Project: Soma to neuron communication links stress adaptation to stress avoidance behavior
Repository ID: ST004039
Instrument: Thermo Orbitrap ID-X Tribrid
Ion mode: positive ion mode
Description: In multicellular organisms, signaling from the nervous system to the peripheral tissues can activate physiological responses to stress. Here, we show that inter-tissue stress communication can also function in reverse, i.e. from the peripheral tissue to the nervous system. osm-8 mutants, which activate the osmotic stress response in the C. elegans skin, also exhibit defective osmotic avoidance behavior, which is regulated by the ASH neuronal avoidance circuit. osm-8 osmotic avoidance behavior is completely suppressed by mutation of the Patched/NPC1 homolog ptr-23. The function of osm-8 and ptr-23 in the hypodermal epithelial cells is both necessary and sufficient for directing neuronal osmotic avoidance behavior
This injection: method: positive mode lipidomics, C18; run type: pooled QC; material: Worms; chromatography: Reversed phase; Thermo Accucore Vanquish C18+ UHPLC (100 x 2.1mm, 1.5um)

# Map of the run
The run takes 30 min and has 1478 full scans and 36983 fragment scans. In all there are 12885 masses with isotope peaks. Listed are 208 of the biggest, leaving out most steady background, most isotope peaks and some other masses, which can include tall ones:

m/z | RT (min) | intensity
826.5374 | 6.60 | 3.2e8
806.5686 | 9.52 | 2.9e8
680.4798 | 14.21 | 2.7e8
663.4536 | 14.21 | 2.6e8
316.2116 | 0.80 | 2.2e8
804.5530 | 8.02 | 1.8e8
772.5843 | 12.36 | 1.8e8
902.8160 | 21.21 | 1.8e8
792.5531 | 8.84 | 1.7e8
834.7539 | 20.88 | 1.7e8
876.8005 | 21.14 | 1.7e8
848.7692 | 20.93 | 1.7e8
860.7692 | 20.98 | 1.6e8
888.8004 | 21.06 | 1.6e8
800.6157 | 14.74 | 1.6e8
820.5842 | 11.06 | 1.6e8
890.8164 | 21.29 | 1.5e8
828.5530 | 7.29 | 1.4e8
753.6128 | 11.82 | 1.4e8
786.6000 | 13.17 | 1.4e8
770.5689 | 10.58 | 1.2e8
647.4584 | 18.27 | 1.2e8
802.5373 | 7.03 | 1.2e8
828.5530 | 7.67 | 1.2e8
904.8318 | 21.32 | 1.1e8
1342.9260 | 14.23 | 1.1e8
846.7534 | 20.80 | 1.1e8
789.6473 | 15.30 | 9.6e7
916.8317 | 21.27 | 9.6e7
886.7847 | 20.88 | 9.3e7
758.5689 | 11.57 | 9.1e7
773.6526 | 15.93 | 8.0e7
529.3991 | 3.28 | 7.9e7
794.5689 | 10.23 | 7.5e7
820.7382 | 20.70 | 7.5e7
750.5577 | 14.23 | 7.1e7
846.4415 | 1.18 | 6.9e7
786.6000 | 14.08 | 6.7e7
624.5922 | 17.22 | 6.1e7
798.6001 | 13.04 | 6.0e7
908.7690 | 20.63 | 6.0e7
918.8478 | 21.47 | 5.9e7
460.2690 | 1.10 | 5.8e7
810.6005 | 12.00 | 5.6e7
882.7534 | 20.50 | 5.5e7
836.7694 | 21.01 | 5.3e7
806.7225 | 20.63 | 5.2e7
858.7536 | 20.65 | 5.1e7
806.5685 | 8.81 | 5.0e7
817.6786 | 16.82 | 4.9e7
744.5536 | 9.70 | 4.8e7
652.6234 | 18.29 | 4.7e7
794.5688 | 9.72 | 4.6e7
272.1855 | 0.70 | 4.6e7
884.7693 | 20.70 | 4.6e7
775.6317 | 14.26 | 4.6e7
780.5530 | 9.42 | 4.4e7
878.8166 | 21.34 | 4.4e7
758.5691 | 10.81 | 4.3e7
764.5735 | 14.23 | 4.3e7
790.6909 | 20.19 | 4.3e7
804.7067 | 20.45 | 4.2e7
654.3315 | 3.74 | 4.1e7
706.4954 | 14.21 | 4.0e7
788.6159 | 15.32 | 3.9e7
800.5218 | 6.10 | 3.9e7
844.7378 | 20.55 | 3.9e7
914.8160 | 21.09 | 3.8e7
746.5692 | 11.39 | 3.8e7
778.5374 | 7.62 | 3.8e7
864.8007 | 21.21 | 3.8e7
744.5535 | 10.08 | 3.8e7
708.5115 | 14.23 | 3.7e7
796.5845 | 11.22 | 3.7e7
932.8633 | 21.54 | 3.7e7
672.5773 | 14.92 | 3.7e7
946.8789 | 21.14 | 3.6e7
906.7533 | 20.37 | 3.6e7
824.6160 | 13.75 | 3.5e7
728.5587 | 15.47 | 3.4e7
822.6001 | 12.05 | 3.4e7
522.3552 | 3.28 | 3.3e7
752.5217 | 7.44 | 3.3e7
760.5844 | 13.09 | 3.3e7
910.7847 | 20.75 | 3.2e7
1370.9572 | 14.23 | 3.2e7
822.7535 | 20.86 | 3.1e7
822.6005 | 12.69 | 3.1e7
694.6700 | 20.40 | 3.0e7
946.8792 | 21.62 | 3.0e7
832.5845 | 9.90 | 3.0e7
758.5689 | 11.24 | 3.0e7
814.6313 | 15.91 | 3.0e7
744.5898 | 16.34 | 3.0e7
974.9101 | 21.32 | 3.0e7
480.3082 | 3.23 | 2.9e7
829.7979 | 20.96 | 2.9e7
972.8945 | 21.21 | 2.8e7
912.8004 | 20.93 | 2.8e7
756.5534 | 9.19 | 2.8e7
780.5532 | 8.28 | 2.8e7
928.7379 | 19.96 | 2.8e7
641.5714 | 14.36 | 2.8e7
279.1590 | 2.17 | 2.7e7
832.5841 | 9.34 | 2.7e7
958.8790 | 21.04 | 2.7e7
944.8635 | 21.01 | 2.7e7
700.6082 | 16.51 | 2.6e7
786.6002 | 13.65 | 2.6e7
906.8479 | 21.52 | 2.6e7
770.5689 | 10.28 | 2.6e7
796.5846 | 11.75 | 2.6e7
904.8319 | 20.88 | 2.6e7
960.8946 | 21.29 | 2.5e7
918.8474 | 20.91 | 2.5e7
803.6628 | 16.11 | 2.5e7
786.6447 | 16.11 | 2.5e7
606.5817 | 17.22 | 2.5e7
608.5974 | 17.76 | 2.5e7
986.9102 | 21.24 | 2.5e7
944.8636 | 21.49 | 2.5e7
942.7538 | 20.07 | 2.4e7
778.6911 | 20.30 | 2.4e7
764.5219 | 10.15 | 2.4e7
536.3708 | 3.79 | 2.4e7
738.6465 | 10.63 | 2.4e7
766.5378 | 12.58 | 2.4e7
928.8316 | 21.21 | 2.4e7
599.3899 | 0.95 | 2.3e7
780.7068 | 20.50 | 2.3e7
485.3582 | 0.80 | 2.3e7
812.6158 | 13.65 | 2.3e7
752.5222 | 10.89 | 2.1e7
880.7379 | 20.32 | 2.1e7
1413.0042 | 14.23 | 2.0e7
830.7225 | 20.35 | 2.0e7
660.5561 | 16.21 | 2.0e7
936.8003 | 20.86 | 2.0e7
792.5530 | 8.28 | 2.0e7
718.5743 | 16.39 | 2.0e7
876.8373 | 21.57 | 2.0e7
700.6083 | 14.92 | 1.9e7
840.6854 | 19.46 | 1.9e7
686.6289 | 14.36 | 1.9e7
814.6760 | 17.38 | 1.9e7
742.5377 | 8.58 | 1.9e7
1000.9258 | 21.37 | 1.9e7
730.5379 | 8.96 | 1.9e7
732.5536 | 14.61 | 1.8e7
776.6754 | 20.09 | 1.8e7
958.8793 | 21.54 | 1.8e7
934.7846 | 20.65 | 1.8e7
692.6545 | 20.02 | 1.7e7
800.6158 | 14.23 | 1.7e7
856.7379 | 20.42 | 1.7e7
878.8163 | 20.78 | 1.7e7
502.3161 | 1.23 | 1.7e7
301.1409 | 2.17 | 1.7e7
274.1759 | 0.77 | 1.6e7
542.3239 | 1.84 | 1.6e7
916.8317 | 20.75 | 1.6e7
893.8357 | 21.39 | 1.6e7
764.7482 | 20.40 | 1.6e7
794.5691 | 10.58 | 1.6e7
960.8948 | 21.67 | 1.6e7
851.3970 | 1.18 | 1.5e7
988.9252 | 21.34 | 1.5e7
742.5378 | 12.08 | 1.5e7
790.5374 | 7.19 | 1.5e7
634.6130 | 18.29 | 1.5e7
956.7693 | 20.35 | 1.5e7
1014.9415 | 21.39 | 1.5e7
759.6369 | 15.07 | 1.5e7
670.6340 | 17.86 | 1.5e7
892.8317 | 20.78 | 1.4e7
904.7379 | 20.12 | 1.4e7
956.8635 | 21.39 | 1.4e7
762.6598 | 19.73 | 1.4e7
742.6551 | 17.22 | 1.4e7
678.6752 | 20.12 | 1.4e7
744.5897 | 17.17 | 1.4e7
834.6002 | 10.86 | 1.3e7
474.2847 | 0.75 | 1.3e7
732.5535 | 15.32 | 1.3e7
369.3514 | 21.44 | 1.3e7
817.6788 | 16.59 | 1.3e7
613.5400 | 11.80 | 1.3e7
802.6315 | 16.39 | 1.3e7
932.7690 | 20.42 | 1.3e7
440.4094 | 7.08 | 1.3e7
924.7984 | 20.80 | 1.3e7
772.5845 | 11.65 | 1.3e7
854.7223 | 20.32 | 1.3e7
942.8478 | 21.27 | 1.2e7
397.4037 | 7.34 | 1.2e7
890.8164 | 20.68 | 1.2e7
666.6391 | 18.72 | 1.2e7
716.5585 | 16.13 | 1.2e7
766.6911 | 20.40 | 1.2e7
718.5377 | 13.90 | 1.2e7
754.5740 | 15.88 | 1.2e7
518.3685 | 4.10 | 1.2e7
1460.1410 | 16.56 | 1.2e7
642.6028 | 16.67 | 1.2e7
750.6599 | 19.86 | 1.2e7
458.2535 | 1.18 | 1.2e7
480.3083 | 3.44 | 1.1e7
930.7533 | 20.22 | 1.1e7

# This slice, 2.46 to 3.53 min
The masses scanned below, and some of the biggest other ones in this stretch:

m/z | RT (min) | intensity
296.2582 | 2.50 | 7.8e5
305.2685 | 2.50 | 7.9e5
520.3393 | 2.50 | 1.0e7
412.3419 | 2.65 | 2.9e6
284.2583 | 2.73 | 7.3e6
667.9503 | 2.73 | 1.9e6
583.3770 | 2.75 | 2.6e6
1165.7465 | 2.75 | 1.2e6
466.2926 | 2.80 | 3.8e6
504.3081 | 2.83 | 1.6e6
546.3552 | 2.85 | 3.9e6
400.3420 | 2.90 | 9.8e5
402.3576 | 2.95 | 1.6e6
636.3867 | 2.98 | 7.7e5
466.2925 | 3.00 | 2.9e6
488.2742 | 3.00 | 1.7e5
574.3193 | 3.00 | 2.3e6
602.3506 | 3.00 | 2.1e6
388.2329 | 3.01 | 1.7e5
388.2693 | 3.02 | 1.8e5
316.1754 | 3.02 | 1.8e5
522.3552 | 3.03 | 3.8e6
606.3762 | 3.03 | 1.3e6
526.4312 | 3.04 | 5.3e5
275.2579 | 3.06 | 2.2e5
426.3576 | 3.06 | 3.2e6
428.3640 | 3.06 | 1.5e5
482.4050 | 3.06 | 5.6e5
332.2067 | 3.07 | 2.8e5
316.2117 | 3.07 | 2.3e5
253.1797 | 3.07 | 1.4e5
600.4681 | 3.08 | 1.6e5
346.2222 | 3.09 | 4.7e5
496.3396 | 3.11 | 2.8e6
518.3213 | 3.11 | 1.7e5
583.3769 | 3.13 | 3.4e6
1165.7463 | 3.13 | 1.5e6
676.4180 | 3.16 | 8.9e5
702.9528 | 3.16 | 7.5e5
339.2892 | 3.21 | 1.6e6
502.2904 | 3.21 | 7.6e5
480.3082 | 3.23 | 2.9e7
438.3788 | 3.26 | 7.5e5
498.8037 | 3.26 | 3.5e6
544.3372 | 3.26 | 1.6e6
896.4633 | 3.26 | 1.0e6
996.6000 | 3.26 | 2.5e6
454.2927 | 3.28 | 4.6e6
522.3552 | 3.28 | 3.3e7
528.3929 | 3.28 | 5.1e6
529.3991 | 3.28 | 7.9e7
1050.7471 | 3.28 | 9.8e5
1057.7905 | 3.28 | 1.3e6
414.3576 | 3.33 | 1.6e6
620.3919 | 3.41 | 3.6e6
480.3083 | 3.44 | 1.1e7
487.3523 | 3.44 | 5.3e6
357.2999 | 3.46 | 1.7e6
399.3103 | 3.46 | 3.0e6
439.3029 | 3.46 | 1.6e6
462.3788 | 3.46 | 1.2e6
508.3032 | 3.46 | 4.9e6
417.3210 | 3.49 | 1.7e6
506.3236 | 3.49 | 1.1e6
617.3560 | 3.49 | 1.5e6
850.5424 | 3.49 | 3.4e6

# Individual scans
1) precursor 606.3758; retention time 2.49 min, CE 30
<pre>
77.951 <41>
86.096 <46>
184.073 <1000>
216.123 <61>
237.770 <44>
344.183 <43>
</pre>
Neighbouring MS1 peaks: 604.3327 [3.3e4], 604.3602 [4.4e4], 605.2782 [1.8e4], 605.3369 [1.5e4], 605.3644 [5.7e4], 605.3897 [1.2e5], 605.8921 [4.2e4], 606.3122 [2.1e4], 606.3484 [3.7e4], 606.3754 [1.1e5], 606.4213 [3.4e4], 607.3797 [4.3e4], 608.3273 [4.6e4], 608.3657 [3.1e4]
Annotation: Ion formula probably C30H57NO9P+. Confidence 0.65. The spectrum may be mixed.
Peak assignments: 86.096 C5H12N+; 184.073 C5H15NO4P+; 216.123 C10H18NO4+; 344.183 C13H31NO7P+

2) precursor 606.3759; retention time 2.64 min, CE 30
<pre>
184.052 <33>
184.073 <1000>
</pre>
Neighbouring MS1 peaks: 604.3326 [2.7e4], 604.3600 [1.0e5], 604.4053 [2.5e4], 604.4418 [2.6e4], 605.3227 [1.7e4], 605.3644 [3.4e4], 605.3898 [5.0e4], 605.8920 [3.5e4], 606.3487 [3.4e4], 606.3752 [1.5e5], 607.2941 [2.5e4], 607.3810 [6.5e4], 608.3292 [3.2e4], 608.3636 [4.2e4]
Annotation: Likely formula C30H58NO10P ([M+H-H2O]+, ion C30H57NO9P+). Confidence 0.72.
Peak assignments: 184.073 C5H15NO4P+

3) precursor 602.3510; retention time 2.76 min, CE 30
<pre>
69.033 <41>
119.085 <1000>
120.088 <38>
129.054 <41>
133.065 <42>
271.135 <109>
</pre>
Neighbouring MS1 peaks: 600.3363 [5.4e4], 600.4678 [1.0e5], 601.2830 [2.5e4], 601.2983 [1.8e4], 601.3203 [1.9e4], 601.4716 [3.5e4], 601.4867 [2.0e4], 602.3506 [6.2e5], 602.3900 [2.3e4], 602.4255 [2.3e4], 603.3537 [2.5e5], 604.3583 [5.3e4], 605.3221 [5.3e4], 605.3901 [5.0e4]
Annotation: Candidate ion formulas, none certain: C34H52NO6S+, score 0.79. Under C34H52NO6S+: fragment formulas: 133.065 C9H9O+, 129.054 C6H9O3+, 119.085 C9H11+, 69.033 C4H5O+. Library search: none.

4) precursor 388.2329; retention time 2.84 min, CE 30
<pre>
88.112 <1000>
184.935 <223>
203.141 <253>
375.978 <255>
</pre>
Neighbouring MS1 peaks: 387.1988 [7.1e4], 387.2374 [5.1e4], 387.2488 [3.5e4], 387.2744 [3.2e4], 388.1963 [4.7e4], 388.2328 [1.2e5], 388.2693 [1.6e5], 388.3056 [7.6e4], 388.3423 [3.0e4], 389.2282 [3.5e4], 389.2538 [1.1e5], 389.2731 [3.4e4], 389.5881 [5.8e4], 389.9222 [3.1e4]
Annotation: Ion formula probably C19H34NO7+. Another ion of the same compound would help confirm this. Confidence 0.83. The spectrum may be mixed.
Peak assignments: 88.112 C5H14N+

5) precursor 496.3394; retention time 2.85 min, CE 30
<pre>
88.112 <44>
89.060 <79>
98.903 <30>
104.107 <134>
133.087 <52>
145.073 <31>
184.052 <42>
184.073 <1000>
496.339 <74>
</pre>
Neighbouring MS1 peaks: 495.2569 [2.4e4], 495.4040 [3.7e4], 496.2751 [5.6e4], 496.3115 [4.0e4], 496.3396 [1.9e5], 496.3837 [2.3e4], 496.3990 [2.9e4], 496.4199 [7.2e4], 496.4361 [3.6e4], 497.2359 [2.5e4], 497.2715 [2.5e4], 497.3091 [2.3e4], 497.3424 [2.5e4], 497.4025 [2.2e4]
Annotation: Composition C24H51NO7P+; not identified further. Confidence 0.99. Likely class: Glycerophospholipids.
Peak assignments: 88.112 C5H14N+; 104.107 C5H14NO+; 184.073 C5H15NO4P+; 496.339 C24H51NO7P+ precursor

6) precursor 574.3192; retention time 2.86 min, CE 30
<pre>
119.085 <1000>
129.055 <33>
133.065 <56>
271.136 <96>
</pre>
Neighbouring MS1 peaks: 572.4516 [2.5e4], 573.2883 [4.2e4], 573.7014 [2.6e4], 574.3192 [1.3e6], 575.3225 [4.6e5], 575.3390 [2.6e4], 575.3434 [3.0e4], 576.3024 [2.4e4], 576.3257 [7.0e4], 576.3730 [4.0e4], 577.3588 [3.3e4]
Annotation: Candidate ion formulas, none certain: C32H48NO6S+, score 0.77. Under C32H48NO6S+: fragment formulas: 271.136 C14H23O3S+, 133.065 C9H9O+, 119.085 C9H11+. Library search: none.

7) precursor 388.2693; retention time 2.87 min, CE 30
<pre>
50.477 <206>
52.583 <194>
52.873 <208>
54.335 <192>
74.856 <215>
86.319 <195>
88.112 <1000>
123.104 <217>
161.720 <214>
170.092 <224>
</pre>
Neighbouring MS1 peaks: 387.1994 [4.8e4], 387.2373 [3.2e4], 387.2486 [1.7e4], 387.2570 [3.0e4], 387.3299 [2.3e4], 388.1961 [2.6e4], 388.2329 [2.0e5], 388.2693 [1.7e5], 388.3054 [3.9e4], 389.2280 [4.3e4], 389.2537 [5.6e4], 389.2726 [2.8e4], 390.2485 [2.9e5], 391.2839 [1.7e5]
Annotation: Ion formula probably C20H38NO6+. A better scan would help confirm this. Much of the strong signal is not assigned to this ion. The spectrum may be mixed.

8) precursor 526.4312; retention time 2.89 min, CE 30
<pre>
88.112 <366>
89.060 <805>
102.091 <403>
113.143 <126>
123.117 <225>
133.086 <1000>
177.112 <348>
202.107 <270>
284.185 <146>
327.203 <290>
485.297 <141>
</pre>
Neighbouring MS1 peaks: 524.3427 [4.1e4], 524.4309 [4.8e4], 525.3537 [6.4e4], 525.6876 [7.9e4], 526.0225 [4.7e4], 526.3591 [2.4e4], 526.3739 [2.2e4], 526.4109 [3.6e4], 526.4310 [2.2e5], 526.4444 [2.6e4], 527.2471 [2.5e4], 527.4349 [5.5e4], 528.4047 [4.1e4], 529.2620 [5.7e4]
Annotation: Composition C27H60NO8+; not identified further. Confidence 0.94. Likely class: Organooxygen compounds.
Peak assignments: 123.117 C9H15+; 202.107 C9H16NO4+; 284.185 C15H26NO4+

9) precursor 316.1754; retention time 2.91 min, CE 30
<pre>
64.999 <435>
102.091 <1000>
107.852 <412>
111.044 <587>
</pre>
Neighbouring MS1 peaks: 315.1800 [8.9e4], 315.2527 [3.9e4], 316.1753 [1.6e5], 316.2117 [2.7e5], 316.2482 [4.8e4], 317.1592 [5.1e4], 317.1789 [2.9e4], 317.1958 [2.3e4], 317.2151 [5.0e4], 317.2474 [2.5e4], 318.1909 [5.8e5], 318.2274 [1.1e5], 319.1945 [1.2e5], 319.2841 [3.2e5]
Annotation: Ion formula probably C15H26NO6+. A better scan would help confirm this. Confidence 0.89. The spectrum may be mixed.
Peak assignments: 102.091 C5H12NO+; 111.044 C6H7O2+

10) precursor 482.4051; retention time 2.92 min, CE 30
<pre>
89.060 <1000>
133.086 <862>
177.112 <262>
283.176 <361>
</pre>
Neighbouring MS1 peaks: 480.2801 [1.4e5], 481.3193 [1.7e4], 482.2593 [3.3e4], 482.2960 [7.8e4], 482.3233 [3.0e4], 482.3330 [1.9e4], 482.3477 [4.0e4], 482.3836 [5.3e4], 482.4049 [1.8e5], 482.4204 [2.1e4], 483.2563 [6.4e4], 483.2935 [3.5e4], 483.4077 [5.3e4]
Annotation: Likely formula C25H52O7 ([M+NH4]+, ion C25H56NO7+). Confidence 0.93. Likely class: Organooxygen compounds.
Ranked candidates for C25H52O7 [M+NH4]+: 28% CCCCCCCCCCCCCOCCOCCOCCOCCOCCOCCO; 6% CCCCCCCCCCCC(C)OCCOCCOCCOCCOCCOCCO (in silico); 66% none of these

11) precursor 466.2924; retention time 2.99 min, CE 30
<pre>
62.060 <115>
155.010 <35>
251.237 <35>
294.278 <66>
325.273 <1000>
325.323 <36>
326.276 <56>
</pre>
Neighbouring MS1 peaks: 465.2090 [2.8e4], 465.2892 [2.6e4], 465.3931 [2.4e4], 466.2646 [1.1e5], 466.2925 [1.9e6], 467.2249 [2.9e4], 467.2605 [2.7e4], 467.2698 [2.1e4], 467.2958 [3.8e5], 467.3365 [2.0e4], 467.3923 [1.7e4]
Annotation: lysophosphatidylethanolamine; LPE 17:1; C22H44NO7P; [M+H]+.
Peak assignments: 62.060 C2H8NO+; 294.278 C19H36NO+; 325.273 C20H37O3+

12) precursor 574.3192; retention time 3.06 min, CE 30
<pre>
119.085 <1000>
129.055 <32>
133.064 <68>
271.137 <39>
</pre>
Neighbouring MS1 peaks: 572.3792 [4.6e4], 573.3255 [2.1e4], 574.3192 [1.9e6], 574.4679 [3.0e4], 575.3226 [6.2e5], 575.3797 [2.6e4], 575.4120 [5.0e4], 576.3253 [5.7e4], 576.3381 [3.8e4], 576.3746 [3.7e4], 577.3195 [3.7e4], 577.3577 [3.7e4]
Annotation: Small ions: 119.085 C9H11+. Formula: undetermined. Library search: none.

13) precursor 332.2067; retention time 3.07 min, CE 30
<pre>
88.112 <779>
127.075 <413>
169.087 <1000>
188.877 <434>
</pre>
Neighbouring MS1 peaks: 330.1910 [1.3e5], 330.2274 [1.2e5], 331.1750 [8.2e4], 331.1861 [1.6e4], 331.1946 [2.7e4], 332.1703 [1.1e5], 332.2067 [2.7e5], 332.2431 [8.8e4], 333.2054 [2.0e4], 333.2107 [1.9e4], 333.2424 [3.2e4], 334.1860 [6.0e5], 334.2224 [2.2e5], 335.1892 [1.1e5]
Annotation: Ion formula probably C16H30NO6+. Another ion of the same compound would help confirm this.

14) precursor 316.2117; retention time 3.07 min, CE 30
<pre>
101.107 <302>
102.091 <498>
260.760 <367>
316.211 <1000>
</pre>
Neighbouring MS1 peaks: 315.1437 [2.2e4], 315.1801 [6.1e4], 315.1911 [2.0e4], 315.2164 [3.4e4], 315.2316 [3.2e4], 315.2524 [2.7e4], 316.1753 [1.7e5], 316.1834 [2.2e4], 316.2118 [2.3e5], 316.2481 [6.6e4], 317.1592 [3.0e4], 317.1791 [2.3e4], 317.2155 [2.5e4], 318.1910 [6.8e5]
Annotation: Ion formula probably C16H30NO5+. A better scan would help confirm this. The spectrum may be mixed.

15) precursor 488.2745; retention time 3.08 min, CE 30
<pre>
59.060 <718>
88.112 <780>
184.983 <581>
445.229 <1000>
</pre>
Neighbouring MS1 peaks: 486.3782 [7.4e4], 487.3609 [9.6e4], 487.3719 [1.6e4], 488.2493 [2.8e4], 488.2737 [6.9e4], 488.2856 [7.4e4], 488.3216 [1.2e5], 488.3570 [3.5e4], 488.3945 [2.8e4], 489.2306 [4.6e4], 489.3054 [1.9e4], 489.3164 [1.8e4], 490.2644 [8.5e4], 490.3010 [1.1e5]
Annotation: Appears at about the same time as scan 11, and the two masses fit one molecule, C22H44NO7P, as [M+H]+ there and [M+Na]+ here. So this ion is probably C22H44NNaO7P+.

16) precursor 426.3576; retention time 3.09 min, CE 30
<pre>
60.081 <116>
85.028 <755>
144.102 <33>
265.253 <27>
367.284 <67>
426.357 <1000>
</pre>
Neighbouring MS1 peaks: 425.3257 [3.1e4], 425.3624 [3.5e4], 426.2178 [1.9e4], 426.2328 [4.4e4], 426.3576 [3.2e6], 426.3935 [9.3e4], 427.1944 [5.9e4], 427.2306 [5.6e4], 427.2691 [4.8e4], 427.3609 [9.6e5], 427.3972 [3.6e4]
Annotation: Composition C25H48NO4+; not identified further. Confidence 1.00. Likely class: Fatty Acyls.
Peak assignments: 60.081 C3H10N+; 85.028 C4H5O2+; 144.102 C7H14NO2+; 367.284 C22H39O4+ (C3H9N lost); 426.357 C25H48NO4+ precursor

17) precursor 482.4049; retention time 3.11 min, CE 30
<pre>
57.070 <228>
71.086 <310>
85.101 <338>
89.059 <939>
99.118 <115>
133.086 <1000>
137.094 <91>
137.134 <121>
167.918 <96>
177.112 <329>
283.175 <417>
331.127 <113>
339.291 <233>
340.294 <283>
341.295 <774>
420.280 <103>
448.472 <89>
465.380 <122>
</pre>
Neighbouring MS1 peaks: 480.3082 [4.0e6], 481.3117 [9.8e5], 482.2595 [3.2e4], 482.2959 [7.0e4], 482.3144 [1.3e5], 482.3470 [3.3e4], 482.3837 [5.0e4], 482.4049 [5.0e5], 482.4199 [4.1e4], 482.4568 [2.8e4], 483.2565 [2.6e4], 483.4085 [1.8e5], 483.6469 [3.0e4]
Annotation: Tentatively CCCCCCCCCCCCCOCCOCCOCCOCCOCCOCCO or a related isomer (C25H52O7, [M+NH4]+). Confidence 0.51.
Peak assignments: 57.070 C4H9+; 71.086 C5H11+; 85.101 C6H13+; 99.118 C7H15+; 283.175 C12H27O7+
Ranked candidates for C25H52O7 [M+NH4]+: 30% CCCCCCCCCCCCCOCCOCCOCCOCCOCCOCCO; 7% CCCCCCCCCCCC(C)OCCOCCOCCOCCOCCOCCO (in silico); 63% none of these

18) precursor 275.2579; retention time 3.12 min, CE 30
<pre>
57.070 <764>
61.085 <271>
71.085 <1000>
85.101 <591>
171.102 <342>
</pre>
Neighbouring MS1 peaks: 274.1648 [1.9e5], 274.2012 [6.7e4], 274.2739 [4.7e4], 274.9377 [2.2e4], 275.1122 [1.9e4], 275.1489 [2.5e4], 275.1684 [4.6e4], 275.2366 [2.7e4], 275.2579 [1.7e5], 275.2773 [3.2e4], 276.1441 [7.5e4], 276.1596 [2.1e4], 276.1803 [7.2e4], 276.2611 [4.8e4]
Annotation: Likely formula C16H34O3 ([M+H]+, ion C16H35O3+). Confidence 0.98.
Peak assignments: 57.070 C4H9+; 71.085 C5H11+; 85.101 C6H13+
Ranked candidates for C16H34O3 [M+H]+: 15% 2-(2-dodecoxyethoxy)ethanol, CCCCCCCCCCCCOCCOCCO; 85% none of these

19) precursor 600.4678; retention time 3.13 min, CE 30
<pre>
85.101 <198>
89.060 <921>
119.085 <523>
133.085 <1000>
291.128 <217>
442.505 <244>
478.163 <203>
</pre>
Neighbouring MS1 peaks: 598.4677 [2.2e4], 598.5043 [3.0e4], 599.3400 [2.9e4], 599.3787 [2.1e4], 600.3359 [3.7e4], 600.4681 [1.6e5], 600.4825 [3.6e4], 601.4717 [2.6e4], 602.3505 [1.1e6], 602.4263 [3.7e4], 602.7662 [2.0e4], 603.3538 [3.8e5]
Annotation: Tentatively Polidocanol, CCCCCCCCCCCCOCCOCCOCCOCCOCCOCCOCCOCCOCCO or a related isomer (C30H62O10, [M+NH4]+). Confidence 0.56. Likely class: Organooxygen compounds.
Peak assignments: 85.101 C6H13+; 89.060 C4H9O2+; 119.085 C9H11+; 133.085 C6H13O3+

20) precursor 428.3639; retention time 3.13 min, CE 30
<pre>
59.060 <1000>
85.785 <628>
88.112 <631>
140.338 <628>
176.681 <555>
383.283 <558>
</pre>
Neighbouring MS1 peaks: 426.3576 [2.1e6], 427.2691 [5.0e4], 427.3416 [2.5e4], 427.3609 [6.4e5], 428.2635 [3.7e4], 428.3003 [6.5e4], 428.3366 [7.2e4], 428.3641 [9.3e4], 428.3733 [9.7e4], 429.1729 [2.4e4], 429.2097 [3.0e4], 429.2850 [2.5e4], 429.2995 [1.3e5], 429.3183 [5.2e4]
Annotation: Ion formula probably C25H48NO4+. The selected precursor is its M+2 isotope peak. The spectrum may be mixed.

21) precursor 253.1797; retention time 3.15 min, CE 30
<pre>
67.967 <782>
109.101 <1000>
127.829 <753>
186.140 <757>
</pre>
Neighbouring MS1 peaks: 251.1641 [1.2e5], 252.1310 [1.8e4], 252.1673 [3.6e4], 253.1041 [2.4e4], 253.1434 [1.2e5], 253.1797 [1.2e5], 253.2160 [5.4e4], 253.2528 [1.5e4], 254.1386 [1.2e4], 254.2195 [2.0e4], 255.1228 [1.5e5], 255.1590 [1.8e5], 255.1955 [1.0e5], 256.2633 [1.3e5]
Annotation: Composition C15H25O3+; not identified further. Confidence 0.90.
Peak assignments: 109.101 C8H13+; 186.140 C14H18+•

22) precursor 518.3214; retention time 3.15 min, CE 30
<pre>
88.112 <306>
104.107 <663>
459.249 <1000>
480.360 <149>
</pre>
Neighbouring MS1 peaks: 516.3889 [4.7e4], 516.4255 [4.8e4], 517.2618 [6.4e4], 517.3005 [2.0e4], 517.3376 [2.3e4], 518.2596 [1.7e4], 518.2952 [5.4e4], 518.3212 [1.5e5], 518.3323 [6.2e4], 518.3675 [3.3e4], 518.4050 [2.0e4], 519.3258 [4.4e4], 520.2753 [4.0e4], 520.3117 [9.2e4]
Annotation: Composition C24H50NNaO7P+; not identified further. The spectrum may be mixed.

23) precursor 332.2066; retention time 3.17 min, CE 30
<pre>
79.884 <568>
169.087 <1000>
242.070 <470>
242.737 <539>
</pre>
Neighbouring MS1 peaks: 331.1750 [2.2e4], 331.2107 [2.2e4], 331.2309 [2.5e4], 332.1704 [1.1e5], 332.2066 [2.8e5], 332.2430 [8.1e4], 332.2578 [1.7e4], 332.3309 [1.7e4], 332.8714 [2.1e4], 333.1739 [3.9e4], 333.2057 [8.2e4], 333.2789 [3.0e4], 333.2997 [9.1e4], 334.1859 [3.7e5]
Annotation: Composition C16H30NO6+; not identified further. A better scan would help confirm this. Much of the strong signal is not assigned to this ion.

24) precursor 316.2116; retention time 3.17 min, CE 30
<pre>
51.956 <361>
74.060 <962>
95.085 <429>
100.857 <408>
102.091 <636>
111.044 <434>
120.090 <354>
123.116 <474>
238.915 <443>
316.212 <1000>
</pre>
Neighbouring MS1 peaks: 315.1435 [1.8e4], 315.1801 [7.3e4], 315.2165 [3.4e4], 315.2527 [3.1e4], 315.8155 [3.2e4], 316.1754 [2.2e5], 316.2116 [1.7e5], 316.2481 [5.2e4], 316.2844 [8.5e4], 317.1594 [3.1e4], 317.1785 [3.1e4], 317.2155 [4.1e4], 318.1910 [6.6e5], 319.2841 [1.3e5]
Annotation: Ion formula probably C16H30NO5+. Confidence 0.65. The spectrum may be mixed.
Peak assignments: 74.060 C3H8NO+; 95.085 C7H11+; 102.091 C5H12NO+; 111.044 C6H7O2+; 123.116 C9H15+; 316.212 C16H30NO5+ precursor
Ranked candidates for C16H29NO5 [M+H]+: 8% CCOC(=O)CCCC(=O)OC1CC(C)(C)N(O)C(C)(C)C1; 4% C=C(C)C(=O)OCC(O)COC1CC(C)(C)N(O)C(C)(C)C1; 4% COC(=O)CCCCC(=O)OC1CC(C)(C)N(O)C(C)(C)C1; 84% none of these

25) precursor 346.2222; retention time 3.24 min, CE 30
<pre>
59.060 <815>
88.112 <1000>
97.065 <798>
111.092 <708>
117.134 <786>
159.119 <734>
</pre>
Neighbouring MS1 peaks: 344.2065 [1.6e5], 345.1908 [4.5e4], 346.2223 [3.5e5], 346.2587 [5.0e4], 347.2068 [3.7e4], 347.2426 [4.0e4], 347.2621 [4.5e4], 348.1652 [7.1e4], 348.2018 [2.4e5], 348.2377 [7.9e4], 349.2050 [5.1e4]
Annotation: Composition C17H32NO6+; not identified further. A better scan would help confirm this. Much of the strong signal is not assigned to this ion.

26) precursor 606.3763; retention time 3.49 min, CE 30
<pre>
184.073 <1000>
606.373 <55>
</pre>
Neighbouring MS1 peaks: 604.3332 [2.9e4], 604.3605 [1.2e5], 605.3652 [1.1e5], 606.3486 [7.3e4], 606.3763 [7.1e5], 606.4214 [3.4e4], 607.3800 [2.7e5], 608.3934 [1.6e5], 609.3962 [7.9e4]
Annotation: A weak lead: PC 22:2;O, C30H56NO9P, [M+H]+. Confidence 0.56.
Peak assignments: 184.073 C5H15NO4P+; 606.373 C30H57NO9P+ precursor

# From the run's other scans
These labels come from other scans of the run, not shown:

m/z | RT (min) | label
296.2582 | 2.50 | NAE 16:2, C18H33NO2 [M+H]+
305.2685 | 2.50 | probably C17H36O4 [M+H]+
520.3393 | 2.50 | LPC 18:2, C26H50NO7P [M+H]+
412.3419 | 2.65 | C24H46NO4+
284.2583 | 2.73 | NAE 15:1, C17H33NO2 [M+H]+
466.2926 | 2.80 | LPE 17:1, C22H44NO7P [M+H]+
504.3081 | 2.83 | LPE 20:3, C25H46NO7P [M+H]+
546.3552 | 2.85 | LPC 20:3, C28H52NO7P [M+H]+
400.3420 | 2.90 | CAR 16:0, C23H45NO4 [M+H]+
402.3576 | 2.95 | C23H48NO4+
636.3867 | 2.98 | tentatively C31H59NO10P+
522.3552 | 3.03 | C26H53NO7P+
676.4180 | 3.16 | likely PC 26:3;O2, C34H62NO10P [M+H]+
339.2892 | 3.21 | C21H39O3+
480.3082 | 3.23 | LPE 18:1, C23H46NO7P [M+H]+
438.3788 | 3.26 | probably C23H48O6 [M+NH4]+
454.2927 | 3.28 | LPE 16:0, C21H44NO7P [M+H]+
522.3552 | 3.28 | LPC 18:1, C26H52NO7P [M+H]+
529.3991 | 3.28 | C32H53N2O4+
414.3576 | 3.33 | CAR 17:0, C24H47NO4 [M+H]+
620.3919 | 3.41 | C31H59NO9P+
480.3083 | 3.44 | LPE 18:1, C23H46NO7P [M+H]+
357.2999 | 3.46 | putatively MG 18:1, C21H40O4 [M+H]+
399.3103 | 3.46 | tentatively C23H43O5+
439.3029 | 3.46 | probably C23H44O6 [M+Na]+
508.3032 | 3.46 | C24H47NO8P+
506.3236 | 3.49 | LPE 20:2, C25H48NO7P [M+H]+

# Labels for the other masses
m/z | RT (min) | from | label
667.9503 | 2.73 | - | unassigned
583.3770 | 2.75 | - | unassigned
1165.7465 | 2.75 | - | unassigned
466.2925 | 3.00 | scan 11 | LPE 17:1, C22H44NO7P [M+H]+
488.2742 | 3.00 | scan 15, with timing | probably [M+Na]+ of the molecule that gives 466.2925 (LPE 17:1)
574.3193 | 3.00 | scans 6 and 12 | unassigned
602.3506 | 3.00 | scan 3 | unassigned
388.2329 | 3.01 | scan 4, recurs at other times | tentatively C19H34NO7+ (the spectrum may be mixed) (perhaps background, or a peak's tail)
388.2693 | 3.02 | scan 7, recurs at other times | tentatively C20H38NO6+ (the spectrum may be mixed) (perhaps background, or a peak's tail)
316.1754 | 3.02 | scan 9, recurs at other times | tentatively C15H26NO6+ (the spectrum may be mixed) (perhaps background, or a peak's tail)
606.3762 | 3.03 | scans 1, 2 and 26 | tentatively PC 22:2;O, C30H56NO9P [M+H]+
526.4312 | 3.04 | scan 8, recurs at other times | C27H60NO8+ (perhaps background, or a peak's tail)
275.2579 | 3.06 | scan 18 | probably C16H34O3 [M+H]+
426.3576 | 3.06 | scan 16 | C25H48NO4+
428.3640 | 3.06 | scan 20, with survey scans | probably an isotope peak of 426.3576
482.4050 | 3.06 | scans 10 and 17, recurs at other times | tentatively CCCCCCCCCCCCCOCCOCCOCCOCCOCCOCCO or an isomer, C25H52O7 [M+NH4]+, usually a lab contaminant (perhaps background, or a peak's tail)
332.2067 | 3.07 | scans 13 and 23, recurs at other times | tentatively C16H30NO6+ (perhaps background, or a peak's tail)
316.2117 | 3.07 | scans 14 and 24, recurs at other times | tentatively C16H30NO5+ (the spectrum may be mixed) (perhaps background, or a peak's tail)
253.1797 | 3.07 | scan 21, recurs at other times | C15H25O3+ (perhaps background, or a peak's tail)
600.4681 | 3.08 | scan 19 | tentatively Polidocanol or an isomer, C30H62O10 [M+NH4]+, usually a lab contaminant
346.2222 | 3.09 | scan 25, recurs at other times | probably C17H32NO6+ (the spectrum may be mixed) (perhaps background, or a peak's tail)
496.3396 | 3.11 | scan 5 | C24H51NO7P+
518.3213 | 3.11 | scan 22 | probably C24H50NNaO7P+ (the spectrum may be mixed)
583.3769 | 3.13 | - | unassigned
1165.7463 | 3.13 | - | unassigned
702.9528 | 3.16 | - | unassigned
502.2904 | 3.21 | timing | probably [M+Na]+ of the molecule that gives 480.3082 (LPE 18:1)
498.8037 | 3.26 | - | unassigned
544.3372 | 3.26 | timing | probably [M+Na]+ of the molecule that gives 522.3552 (LPC 18:1)
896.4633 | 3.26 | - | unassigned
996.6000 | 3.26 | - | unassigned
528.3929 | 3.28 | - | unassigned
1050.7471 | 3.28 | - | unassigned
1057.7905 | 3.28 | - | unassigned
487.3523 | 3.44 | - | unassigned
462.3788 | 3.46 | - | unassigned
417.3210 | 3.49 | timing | probably [M+H]+ of the molecule that gives 439.3029 (C23H44O6)
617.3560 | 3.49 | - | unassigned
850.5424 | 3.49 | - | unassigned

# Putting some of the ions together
- At 3.00 min, 2 masses probably come from one molecule, LPE 17:1 (C22H44NO7P): 466.2925 [M+H]+ and 488.2742 [M+Na]+.
- At 3.23 min, 2 masses probably come from one molecule, LPE 18:1 (C23H46NO7P): 480.3082 [M+H]+ and 502.2904 [M+Na]+.
- At 3.28 min, 2 masses probably come from one molecule, LPC 18:1 (C26H52NO7P): 522.3552 [M+H]+ and 544.3372 [M+Na]+.
- At 3.46 min, 2 masses probably come from one molecule, C23H44O6: 439.3029 [M+Na]+ and 417.3210 [M+H]+.